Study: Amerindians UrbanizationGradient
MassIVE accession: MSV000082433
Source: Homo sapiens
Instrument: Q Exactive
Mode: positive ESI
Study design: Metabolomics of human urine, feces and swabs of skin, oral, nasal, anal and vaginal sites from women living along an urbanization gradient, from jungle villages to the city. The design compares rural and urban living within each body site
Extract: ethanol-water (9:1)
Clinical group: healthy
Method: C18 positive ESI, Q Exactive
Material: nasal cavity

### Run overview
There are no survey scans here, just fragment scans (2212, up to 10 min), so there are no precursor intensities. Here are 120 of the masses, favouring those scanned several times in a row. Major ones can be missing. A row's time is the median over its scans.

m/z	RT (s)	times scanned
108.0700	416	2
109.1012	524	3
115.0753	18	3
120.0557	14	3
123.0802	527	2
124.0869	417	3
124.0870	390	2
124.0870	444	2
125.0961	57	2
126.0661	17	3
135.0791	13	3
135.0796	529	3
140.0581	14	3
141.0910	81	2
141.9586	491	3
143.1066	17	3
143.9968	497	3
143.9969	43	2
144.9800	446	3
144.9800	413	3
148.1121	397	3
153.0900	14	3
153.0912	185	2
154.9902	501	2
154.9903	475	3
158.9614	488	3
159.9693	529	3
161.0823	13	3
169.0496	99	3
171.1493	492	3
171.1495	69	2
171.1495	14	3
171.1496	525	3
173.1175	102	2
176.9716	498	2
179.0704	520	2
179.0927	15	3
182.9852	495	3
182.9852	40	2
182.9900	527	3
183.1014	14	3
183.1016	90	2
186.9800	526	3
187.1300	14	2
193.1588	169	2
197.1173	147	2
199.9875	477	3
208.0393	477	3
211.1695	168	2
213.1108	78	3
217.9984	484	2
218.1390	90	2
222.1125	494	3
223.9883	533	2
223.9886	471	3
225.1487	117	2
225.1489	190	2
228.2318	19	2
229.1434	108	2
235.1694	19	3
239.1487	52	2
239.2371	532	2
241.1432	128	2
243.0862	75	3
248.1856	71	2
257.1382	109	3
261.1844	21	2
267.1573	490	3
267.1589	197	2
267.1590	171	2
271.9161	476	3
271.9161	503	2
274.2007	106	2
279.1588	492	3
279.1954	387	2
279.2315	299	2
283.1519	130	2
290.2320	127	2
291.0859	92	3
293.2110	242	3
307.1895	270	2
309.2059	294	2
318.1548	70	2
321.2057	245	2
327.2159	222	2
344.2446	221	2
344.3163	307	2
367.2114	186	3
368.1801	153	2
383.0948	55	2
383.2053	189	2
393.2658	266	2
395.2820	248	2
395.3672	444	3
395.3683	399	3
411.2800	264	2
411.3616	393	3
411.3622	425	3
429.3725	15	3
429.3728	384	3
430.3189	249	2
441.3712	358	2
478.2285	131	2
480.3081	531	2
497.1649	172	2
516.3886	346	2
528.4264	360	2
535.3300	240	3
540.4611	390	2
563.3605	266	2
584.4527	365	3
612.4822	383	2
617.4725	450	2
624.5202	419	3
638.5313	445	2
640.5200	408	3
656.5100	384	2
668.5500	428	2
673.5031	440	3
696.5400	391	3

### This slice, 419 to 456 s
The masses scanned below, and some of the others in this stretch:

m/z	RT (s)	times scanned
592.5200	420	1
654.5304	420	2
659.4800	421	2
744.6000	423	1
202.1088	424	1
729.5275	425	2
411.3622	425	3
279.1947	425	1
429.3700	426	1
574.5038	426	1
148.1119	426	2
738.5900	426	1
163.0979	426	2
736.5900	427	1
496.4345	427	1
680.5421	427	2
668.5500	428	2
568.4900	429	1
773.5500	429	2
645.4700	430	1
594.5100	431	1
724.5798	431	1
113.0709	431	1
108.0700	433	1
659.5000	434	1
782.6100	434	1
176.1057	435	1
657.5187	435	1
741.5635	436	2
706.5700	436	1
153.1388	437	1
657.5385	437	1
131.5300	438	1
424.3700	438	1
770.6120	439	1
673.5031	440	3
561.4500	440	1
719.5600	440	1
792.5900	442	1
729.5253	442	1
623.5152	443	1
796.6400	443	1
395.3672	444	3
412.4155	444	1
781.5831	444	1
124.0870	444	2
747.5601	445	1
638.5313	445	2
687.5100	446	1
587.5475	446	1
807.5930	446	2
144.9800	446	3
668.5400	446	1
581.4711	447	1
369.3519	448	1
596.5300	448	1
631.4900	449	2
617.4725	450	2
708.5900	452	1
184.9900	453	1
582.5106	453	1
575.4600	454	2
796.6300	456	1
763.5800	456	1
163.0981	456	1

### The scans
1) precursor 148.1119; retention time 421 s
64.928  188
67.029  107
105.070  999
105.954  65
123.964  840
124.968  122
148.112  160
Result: The ion is C10H14N+. This scan alone may not settle the call. Much of the strong signal is not assigned to this ion.

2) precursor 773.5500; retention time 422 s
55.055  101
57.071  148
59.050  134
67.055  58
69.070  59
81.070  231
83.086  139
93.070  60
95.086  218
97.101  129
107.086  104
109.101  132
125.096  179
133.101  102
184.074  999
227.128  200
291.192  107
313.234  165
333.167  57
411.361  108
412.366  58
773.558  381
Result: Low-mass fragments fit 109.101 C8H13+, 107.086 C8H11+, 97.101 C7H13+, 95.086 C7H11+, 93.070 C7H9+, 83.086 C6H11+, 81.070 C6H9+, 69.070 C5H9+, 67.055 C5H7+, 59.050 C3H7O+, 57.071 C4H9+, 55.055 C4H7+.

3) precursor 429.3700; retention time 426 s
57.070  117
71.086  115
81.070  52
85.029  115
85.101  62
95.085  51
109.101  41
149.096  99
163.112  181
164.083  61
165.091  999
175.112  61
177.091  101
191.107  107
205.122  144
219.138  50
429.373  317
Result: The ion is C29H49O2+. Class: Prenol lipids.
Possible structures (probability): Cc1c(C)c2c(c(C)c1O)C=CC(C)(CCCC(C)CCCC(C)CCCC(C)C)O2 as [M+H]+: 0.12; Tocopherylquinone, CC1=C(C)C(=O)C(CCC(C)(O)CCCC(C)CCCC(C)CCCC(C)C)=C(C)C1=O as [M+H-H2O]+: 0.09; Cc1c(C)c2c(c(C)c1O)CCC(C)(CCCC(C)CCCC(C)CCCC(C)(C)O)O2 as [M+H-H2O]+: 0.04; 13-hydroxy-alpha-tocopherol, Cc1c(C)c2c(c(C)c1O)CCC(C)(CCCC(C)CCCC(C)CCCC(C)CO)O2 as [M+H-H2O]+: 0.03; not listed: 0.72
Peak assignments: 57.070 C4H9+; 71.086 C5H11+; 81.070 C6H9+; 85.029 C4H5O2+; 85.101 C6H13+; 95.085 C7H11+; 109.101 C8H13+; 149.096 C10H13O+; 163.112 C11H15O+; 165.091 C10H13O2+; 175.112 C12H15O+; 177.091 C11H13O2+; 191.107 C12H15O2+; 205.122 C13H17O2+; 219.138 C14H19O2+; 429.373 C29H49O2+ precursor

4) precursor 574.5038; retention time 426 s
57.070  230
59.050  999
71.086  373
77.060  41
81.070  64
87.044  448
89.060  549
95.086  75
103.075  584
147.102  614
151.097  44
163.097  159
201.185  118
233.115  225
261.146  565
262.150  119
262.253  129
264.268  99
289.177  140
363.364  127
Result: Candidate ion formulas, none certain: C33H68NO6+ 0.46. Low-mass fragments fit 95.086 C7H11+, 89.060 C4H9O2+, 87.044 C4H7O2+, 81.070 C6H9+, 71.086 C5H11+, 59.050 C3H7O+, 57.070 C4H9+.

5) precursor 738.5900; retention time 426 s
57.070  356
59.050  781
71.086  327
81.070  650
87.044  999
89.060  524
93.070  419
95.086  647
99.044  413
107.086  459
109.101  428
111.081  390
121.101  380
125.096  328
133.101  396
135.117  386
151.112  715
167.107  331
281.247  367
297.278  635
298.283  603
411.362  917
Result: Tentatively the lipid HexCer 35:0;O2 (C41H81NO8, [M+Na]+). This ion alone may not settle the call.
Peak assignments: 57.070 C4H9+; 59.050 C3H7O+; 71.086 C5H11+; 81.070 C6H9+; 87.044 C4H7O2+; 93.070 C7H9+; 95.086 C7H11+; 99.044 C5H7O2+; 107.086 C8H11+; 109.101 C8H13+; 111.081 C7H11O+; 135.117 C10H15+; 151.112 C10H15O+; 167.107 C10H15O2+; 297.278 C19H37O2+

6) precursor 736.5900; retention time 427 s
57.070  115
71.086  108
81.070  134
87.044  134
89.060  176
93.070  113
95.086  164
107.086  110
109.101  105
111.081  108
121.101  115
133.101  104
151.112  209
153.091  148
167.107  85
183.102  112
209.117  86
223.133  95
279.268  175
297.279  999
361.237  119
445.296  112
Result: Candidate ion formulas, none certain: C47H78NO5+ 0.38; C40H82NO10+ 0.15. Low-mass fragments fit 151.112 C10H15O+, 111.081 C7H11O+, 109.101 C8H13+, 107.086 C8H11+, 95.086 C7H11+, 93.070 C7H9+, 89.060 C4H9O2+, 87.044 C4H7O2+, 81.070 C6H9+, 71.086 C5H11+, 57.070 C4H9+.

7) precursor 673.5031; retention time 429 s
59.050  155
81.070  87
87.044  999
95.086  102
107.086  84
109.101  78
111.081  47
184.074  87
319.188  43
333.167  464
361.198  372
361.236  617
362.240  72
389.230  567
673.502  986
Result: Low-mass fragments fit 109.101 C8H13+, 107.086 C8H11+, 95.086 C7H11+, 87.044 C4H7O2+, 81.070 C6H9+, 59.050 C3H7O+.

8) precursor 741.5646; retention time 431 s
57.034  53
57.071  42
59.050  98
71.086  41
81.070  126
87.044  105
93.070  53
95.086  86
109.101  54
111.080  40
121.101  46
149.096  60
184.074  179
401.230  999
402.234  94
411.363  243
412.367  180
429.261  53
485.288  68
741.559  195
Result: Candidate ion formulas, none certain: C41H77N2O9+ 0.11. Low-mass fragments fit 149.096 C10H13O+, 109.101 C8H13+, 95.086 C7H11+, 93.070 C7H9+, 87.044 C4H7O2+, 81.070 C6H9+, 59.050 C3H7O+, 57.034 C3H5O+.

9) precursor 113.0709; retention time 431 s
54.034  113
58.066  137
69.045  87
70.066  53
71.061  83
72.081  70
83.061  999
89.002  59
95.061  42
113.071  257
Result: The ion is C5H9N2O+.
Possible structures for C5H8N2O [M+H]+ (probability): 2H-pyrimidin-1-ylmethanol, OCN1C=CC=NC1: 0.24; N#CCCN1COC1 (in silico): 0.03; not listed: 0.73
Peak assignments: 54.034 C3H4N+ (C2H5NO lost); 58.066 C3H8N+ (C2HNO lost); 69.045 C3H5N2+ (C2H4O lost); 70.066 C4H8N+ (HNCO lost); 71.061 C3H7N2+ (C2H2O lost); 83.061 C4H7N2+ (CH2O lost); 95.061 C5H7N2+ (H2O lost); 113.071 C5H9N2O+ precursor

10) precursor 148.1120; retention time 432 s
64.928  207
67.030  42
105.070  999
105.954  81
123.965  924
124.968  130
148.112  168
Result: The ion is C10H14N+. This scan alone may not settle the call. Much of the strong signal is not assigned to this ion.

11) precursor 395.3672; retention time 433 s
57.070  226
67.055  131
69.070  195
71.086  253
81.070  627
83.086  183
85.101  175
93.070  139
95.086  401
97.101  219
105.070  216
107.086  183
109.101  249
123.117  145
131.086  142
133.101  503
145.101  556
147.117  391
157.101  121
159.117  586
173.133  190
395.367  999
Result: Ion C29H47+, likely [M+H-2H2O]+ of C29H50O2; structure open. Class: Steroids and steroid derivatives.
Peak assignments: 57.070 C4H9+; 67.055 C5H7+; 69.070 C5H9+; 71.086 C5H11+; 81.070 C6H9+; 83.086 C6H11+; 85.101 C6H13+; 93.070 C7H9+; 95.086 C7H11+; 97.101 C7H13+; 105.070 C8H9+; 107.086 C8H11+; 109.101 C8H13+; 123.117 C9H15+; 131.086 C10H11+; 145.101 C11H13+; 147.117 C11H15+; 157.101 C12H13+; 159.117 C12H15+; 173.133 C13H17+; 395.367 C29H47+ precursor

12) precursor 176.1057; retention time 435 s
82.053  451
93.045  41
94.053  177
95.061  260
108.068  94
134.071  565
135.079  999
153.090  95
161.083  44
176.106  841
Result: Low-mass fragments fit 134.071 C7H8N3+.

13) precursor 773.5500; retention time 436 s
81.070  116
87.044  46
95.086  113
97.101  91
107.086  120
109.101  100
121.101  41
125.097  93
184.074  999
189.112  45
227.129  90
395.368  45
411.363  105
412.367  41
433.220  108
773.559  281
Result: Low-mass fragments fit 109.101 C8H13+, 107.086 C8H11+, 97.101 C7H13+, 95.086 C7H11+, 81.070 C6H9+.

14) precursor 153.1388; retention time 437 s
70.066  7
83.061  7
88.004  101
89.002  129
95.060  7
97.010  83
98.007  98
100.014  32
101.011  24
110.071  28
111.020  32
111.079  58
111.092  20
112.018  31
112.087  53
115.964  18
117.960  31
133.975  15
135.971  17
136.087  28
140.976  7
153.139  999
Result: The ion is C9H17N2+. This ion alone may not settle the call.

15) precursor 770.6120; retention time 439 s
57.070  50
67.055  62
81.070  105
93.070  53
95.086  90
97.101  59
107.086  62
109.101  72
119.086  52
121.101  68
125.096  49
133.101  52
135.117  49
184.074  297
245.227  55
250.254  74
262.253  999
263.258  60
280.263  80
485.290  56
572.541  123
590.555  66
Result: Ion C44H84NO9+, likely [M+H]+ of C44H83NO9; structure open. Class: Sphingolipids.
Peak assignments: 57.070 C4H9+; 67.055 C5H7+; 81.070 C6H9+; 93.070 C7H9+; 95.086 C7H11+; 97.101 C7H13+; 107.086 C8H11+; 109.101 C8H13+; 119.086 C9H11+; 135.117 C10H15+; 245.227 C18H29+; 250.254 C17H32N+; 262.253 C18H32N+; 280.263 C18H34NO+; 572.541 C38H70NO2+; 590.555 C38H72NO3+

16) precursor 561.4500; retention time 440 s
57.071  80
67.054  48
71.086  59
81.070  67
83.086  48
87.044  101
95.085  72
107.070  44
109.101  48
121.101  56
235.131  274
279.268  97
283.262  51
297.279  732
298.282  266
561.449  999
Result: Tentative composition C33H62NaO5+.
Peak assignments: 57.071 C4H9+; 67.054 C5H7+; 71.086 C5H11+; 81.070 C6H9+; 83.086 C6H11+; 87.044 C4H7O2+; 95.085 C7H11+; 107.070 C4H11O3+; 109.101 C8H13+; 235.131 C12H20NaO3+; 279.268 C19H35O+; 297.279 C19H37O2+; 561.449 C33H62NaO5+ precursor

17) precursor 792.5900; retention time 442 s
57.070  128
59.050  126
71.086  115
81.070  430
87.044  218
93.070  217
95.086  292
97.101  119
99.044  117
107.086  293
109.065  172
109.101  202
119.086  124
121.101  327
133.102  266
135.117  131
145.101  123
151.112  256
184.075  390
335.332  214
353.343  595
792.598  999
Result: [M+H]+ of PC O-38:6, C46H82NO7P (rule-based lipid annotation).
Peak assignments: 57.070 C4H9+; 59.050 C3H7O+; 71.086 C5H11+; 81.070 C6H9+; 87.044 C4H7O2+; 93.070 C7H9+; 95.086 C7H11+; 97.101 C7H13+; 99.044 C5H7O2+; 107.086 C8H11+; 109.065 C7H9O+; 109.101 C8H13+; 119.086 C9H11+; 135.117 C10H15+; 145.101 C11H13+; 151.112 C10H15O+; 184.075 C5H15NO4P+; 335.332 C23H43O+; 353.343 C23H45O2+; 792.598 C46H83NO7P+ precursor

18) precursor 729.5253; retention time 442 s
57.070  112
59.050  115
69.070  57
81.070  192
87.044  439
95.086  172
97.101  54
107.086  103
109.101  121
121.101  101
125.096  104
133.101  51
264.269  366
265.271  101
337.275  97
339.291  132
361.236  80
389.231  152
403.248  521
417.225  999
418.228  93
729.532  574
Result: Low-mass fragments fit 109.101 C8H13+, 107.086 C8H11+, 97.101 C7H13+, 95.086 C7H11+, 87.044 C4H7O2+, 81.070 C6H9+, 69.070 C5H9+, 59.050 C3H7O+, 57.070 C4H9+.

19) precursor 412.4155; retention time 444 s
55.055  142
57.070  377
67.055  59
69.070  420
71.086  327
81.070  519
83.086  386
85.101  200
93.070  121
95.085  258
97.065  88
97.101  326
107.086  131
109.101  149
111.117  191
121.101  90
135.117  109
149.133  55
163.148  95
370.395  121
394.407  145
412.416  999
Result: Tentative composition C26H54NO2+.
Peak assignments: 55.055 C4H7+; 57.070 C4H9+; 67.055 C5H7+; 69.070 C5H9+; 71.086 C5H11+; 81.070 C6H9+; 83.086 C6H11+; 85.101 C6H13+; 93.070 C7H9+; 95.085 C7H11+; 97.065 C6H9O+; 97.101 C7H13+; 107.086 C8H11+; 109.101 C8H13+; 111.117 C8H15+; 135.117 C10H15+; 149.133 C11H17+; 163.148 C12H19+; 394.407 C26H52NO+ (H2O lost); 412.416 C26H54NO2+ precursor

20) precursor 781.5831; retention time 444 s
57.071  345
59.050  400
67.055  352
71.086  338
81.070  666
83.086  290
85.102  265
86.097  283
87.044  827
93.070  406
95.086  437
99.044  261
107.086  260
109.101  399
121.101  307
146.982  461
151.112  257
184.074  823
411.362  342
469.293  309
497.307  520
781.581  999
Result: Low-mass fragments fit 109.101 C8H13+, 107.086 C8H11+, 95.086 C7H11+, 93.070 C7H9+, 87.044 C4H7O2+, 86.097 C5H12N+, 85.102 C6H13+, 83.086 C6H11+, 81.070 C6H9+, 71.086 C5H11+, 67.055 C5H7+, 59.050 C3H7O+, 57.071 C4H9+.

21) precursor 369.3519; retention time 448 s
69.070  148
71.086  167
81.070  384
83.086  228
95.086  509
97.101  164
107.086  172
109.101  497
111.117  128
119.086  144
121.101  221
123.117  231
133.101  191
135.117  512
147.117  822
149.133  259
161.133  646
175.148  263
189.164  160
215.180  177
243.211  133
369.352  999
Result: The ion is C27H45+. Class: Steroids and steroid derivatives.
Peak assignments: 69.070 C5H9+; 71.086 C5H11+; 81.070 C6H9+; 83.086 C6H11+; 95.086 C7H11+; 97.101 C7H13+; 107.086 C8H11+; 109.101 C8H13+; 111.117 C8H15+; 119.086 C9H11+; 123.117 C9H15+; 135.117 C10H15+; 147.117 C11H15+; 149.133 C11H17+; 161.133 C12H17+; 175.148 C13H19+; 189.164 C14H21+; 215.180 C16H23+; 243.211 C18H27+; 369.352 C27H45+ precursor

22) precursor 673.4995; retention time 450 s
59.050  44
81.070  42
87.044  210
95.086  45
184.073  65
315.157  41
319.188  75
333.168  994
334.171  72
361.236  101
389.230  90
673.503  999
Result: Candidate ion formulas, none certain: C36H69N2O9+ 0.09. Low-mass fragments fit 87.044 C4H7O2+.

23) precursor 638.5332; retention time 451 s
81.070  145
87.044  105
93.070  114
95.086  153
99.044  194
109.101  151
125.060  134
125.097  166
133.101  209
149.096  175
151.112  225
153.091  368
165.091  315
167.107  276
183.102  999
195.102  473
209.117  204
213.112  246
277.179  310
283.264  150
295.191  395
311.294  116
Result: Candidate ion formulas, none certain: C38H72NO6+ 0.37. Low-mass fragments fit 151.112 C10H15O+, 125.060 C7H9O2+, 109.101 C8H13+, 95.086 C7H11+, 93.070 C7H9+, 87.044 C4H7O2+, 81.070 C6H9+.

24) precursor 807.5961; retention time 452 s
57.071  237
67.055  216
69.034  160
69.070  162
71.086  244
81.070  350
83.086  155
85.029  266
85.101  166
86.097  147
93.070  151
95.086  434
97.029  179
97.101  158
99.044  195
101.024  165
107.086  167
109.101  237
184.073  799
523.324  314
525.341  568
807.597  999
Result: Low-mass fragments fit 109.101 C8H13+, 107.086 C8H11+, 101.024 C4H5O3+, 97.101 C7H13+, 97.029 C5H5O2+, 95.086 C7H11+, 93.070 C7H9+, 86.097 C5H12N+, 85.101 C6H13+, 85.029 C4H5O2+, 83.086 C6H11+, 81.070 C6H9+, 71.086 C5H11+, 69.070 C5H9+, 69.034 C4H5O+, 67.055 C5H7+, 57.071 C4H9+.

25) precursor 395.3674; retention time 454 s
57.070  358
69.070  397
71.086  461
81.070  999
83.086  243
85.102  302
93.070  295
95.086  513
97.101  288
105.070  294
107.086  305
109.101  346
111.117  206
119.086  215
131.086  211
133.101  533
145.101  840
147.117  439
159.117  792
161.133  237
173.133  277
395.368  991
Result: Ion C29H47+, likely [M+H-2H2O]+ of C29H50O2; structure open. Class: Steroids and steroid derivatives.
Peak assignments: 57.070 C4H9+; 69.070 C5H9+; 71.086 C5H11+; 81.070 C6H9+; 83.086 C6H11+; 85.102 C6H13+; 93.070 C7H9+; 95.086 C7H11+; 97.101 C7H13+; 105.070 C8H9+; 107.086 C8H11+; 109.101 C8H13+; 111.117 C8H15+; 119.086 C9H11+; 131.086 C10H11+; 145.101 C11H13+; 147.117 C11H15+; 159.117 C12H15+; 161.133 C12H17+; 173.133 C13H17+; 395.368 C29H47+ precursor

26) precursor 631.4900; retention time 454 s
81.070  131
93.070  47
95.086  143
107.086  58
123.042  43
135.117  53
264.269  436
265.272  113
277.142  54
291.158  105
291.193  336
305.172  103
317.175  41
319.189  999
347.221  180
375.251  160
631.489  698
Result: Tentative composition C37H68NaO6+.
Peak assignments: 81.070 C6H9+; 93.070 C7H9+; 95.086 C7H11+; 107.086 C8H11+; 123.042 C5H8NaO2+; 135.117 C10H15+; 277.142 C14H22NaO4+; 291.158 C15H24NaO4+; 291.193 C16H28NaO3+; 305.172 C16H26NaO4+; 319.189 C17H28NaO4+; 375.251 C21H36NaO4+; 631.489 C37H68NaO6+ precursor

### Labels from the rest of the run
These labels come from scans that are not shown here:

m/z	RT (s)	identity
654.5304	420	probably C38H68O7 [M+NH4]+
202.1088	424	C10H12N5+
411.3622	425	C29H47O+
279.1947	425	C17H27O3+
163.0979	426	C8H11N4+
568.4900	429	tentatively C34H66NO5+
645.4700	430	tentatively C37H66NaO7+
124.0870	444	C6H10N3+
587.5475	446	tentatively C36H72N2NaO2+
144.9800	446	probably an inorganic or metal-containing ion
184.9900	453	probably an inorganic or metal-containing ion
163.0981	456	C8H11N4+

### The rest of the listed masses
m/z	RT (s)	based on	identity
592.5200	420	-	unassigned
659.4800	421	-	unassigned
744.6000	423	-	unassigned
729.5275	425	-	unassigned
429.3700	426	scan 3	C29H49O2+
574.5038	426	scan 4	unassigned
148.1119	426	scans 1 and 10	probably C10H14N+ (the spectrum may be mixed)
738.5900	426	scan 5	tentatively HexCer 35:0;O2, C41H81NO8 [M+Na]+
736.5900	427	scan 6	unassigned
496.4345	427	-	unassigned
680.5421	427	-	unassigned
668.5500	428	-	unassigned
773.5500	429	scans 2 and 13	unassigned
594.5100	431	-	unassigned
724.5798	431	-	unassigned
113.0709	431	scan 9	C5H9N2O+
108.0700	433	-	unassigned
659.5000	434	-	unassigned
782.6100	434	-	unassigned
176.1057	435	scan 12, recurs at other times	unassigned (perhaps background, or a peak's tail)
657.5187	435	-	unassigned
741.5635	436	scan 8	unassigned
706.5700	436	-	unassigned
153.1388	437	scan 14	probably C9H17N2+
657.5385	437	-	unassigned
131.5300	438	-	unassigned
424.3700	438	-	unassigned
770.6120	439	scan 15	probably C44H83NO9 [M+H]+
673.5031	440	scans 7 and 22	unassigned
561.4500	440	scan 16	tentatively C33H62NaO5+
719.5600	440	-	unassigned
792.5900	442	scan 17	PC O-38:6, C46H82NO7P [M+H]+
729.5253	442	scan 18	unassigned
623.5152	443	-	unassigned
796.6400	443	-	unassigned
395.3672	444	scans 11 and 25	probably C29H50O2 [M+H-2H2O]+
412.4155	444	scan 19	tentatively C26H54NO2+
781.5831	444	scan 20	unassigned
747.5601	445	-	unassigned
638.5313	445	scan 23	unassigned
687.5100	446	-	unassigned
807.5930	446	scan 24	unassigned
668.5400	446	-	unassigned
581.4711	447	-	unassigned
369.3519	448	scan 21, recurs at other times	C27H45+ (perhaps background, or a peak's tail)
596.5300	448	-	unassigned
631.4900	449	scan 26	tentatively C37H68NaO6+
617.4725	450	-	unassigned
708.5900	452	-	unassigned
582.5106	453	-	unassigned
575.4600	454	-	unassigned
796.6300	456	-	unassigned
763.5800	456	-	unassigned